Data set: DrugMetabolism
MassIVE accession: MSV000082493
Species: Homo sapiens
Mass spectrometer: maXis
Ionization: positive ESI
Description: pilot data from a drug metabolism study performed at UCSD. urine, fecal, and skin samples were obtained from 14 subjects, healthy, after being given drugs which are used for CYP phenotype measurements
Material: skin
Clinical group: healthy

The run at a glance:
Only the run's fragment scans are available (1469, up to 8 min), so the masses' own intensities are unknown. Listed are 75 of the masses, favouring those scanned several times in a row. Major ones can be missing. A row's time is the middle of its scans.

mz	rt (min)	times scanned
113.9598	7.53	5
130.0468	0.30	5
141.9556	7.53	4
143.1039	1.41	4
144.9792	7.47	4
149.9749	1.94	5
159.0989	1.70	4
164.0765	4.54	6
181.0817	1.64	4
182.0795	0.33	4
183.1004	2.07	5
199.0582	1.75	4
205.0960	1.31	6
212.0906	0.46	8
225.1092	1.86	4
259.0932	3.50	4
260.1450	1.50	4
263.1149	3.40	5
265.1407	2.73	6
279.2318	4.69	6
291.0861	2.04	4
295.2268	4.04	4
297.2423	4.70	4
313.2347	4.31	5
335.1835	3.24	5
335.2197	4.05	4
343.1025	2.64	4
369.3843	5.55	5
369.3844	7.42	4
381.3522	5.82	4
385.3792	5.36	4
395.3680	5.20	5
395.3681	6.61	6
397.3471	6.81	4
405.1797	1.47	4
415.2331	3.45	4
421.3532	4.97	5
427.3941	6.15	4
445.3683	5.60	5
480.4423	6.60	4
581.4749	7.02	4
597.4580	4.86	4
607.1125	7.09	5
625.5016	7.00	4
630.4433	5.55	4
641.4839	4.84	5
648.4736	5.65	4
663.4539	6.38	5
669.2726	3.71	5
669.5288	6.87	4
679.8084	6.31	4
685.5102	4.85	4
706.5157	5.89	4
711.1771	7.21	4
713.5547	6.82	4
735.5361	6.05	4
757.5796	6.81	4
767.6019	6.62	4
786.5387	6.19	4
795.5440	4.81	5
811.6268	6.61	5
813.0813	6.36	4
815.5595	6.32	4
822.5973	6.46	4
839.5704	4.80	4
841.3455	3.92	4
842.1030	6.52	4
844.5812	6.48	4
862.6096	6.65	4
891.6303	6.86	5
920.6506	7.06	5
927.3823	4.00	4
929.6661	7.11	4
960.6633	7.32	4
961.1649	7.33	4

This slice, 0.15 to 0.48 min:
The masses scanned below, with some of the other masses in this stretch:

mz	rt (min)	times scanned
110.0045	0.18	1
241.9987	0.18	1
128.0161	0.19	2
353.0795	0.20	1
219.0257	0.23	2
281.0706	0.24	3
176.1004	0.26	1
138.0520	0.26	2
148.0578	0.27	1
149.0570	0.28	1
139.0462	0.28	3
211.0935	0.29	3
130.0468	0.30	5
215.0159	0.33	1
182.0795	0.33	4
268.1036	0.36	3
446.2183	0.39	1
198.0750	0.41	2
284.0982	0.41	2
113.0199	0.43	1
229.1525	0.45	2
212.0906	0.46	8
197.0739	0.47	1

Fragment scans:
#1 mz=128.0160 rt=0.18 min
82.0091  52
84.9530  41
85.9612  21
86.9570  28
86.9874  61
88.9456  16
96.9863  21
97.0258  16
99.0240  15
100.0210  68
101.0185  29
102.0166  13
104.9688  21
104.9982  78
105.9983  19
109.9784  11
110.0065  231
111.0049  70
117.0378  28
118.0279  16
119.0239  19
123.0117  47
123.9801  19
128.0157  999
Tentatively Pyrithione, On1ccccc1=S (C5H5NOS, [M+H]+).

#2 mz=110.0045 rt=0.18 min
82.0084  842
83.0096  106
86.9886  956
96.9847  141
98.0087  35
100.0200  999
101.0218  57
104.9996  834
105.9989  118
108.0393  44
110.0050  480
Appears at about the same time as scan 1, and together they fit one molecule, C5H5NOS, as [M+H]+ there and [M+H-H2O]+ here. That would make the ion C5H4NS+.

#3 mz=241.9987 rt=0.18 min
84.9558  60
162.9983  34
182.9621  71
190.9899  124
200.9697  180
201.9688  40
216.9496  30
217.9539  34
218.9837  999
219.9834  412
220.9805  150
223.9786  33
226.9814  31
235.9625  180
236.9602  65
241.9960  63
Likely inorganic or metal-containing ion. Estimated probability 0.80.

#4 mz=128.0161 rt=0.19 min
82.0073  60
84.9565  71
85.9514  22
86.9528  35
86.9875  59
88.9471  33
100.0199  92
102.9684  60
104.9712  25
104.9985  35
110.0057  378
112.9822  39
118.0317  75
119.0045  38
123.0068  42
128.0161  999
Tentatively Pyrithione, On1ccccc1=S (C5H5NOS, [M+H]+). Estimated probability 0.65.
Ranked candidates for C5H5NOS [M+H]+:
Pyrithione, On1ccccc1=S: 65%
not listed: 35%
Fragment ions:
m/z 100.0199 C4H6NS+ (loss of CO)
m/z 110.0057 C5H4NS+ (loss of H2O)
m/z 128.0161 C5H6NOS+ precursor

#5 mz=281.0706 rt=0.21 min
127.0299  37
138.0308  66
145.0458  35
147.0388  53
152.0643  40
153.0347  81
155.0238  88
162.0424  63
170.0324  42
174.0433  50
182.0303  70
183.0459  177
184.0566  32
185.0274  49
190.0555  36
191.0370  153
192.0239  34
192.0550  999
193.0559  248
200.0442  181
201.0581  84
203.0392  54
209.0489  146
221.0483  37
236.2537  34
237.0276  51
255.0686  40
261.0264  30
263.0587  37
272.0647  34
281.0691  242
Likely calcium adduct ion: CaC12H17O5+. Estimated probability 0.55.

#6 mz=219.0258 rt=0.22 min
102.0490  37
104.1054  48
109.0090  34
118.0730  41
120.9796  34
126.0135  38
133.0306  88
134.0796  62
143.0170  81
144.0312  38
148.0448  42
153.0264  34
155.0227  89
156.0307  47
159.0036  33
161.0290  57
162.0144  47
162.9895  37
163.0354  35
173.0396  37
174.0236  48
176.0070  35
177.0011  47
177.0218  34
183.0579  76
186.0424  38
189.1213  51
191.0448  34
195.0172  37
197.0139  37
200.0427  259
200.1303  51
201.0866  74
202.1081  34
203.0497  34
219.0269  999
Precursor loses C2H4O2 to 159.0036.

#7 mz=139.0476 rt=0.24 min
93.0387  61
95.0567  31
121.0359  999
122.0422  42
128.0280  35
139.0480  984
Composition C4H8N2NaO2+; not identified further. A better scan would help confirm this. Estimated probability 0.97.
Fragment ions:
m/z 121.0359 C4H6N2NaO+ (loss of H2O)
m/z 139.0480 C4H8N2NaO2+ precursor

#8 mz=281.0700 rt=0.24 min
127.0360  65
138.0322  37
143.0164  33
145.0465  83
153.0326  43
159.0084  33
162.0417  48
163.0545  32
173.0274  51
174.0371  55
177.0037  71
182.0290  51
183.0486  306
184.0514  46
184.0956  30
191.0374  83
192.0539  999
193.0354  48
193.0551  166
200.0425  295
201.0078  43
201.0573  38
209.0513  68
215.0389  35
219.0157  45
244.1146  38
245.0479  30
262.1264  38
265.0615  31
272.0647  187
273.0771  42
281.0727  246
Ranked ion formulas (unconfirmed): C11H13N4O3S+ 0.44.

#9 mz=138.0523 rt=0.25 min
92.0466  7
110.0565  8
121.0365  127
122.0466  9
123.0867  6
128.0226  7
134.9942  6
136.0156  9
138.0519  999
Tentative composition C5H9NNaO2+. May be an in-source fragment.

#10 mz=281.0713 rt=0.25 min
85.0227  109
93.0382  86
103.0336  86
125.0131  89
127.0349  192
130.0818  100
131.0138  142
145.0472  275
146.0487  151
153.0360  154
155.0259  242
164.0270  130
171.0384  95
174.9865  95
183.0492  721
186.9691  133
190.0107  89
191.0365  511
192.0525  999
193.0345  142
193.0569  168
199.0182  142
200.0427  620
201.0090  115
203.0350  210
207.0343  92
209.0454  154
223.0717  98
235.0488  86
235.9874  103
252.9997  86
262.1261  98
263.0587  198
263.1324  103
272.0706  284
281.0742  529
Ranked ion formulas (unconfirmed): C11H13N4O3S+ 0.13. Precursor loses H2O to 263.0587.

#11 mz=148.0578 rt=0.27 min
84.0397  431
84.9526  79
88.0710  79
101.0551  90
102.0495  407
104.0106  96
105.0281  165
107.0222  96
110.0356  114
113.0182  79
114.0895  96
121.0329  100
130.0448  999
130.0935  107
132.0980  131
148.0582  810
Tentative composition C3H11NNaO4+. This ion alone may not settle the call.

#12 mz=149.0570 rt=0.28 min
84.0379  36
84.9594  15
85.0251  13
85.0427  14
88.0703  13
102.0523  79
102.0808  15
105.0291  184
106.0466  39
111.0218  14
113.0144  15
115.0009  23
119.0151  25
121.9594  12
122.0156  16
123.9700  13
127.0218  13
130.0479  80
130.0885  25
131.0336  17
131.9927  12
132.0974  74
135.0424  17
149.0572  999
Tentative composition C7H10NaO2+. A better scan would help confirm this.

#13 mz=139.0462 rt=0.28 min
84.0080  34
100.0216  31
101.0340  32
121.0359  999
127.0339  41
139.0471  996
Tentative composition C4H8N2NaO2+. Estimated probability 0.60.
Fragment ions:
m/z 121.0359 C4H6N2NaO+ (loss of H2O)
m/z 139.0471 C4H8N2NaO2+ precursor

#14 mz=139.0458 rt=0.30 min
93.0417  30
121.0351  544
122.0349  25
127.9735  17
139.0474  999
Tentative composition C4H8N2NaO2+. Estimated probability 0.60.
Fragment ions:
m/z 93.0417 C3H6N2Na+ (loss of CH2O2)
m/z 121.0351 C4H6N2NaO+ (loss of H2O)
m/z 139.0474 C4H8N2NaO2+ precursor

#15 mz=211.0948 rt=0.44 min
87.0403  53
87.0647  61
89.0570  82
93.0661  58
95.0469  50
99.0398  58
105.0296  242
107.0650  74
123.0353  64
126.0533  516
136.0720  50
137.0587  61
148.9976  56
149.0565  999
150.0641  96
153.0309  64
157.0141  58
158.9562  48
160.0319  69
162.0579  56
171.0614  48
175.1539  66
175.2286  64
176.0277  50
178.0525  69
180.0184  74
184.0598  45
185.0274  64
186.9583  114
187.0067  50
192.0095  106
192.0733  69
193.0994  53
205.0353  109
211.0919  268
Composition C11H15O4+; not identified further. A better scan would help confirm this. Some main peaks are unassigned, so the spectrum may be mixed.

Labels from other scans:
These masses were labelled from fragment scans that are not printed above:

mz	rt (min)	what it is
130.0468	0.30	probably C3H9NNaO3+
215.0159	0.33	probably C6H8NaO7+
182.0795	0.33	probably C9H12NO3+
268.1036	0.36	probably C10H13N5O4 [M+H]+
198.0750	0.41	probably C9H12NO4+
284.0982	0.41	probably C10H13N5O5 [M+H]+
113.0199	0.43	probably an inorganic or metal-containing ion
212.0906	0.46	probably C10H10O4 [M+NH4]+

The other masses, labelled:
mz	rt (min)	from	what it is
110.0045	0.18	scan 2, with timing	probably [M+H-H2O]+ of the molecule that gives 128.0161 (tentatively Pyrithione)
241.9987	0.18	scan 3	probably an inorganic or metal-containing ion
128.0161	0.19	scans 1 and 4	tentatively Pyrithione, C5H5NOS [M+H]+
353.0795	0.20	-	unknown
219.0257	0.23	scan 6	unknown
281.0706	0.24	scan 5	probably a calcium adduct ion
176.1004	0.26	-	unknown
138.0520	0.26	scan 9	tentatively C5H9NNaO2+
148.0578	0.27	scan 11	tentatively C3H11NNaO4+
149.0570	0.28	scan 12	tentatively C7H10NaO2+
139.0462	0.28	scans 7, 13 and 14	probably C4H8N2NaO2+
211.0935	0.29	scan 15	probably C11H15O4+ (the spectrum may be mixed)
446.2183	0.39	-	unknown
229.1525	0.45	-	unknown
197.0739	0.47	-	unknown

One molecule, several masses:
- At 0.19 min, 2 masses probably come from one molecule, tentatively Pyrithione (C5H5NOS): 128.0161 [M+H]+ and 110.0045 [M+H-H2O]+.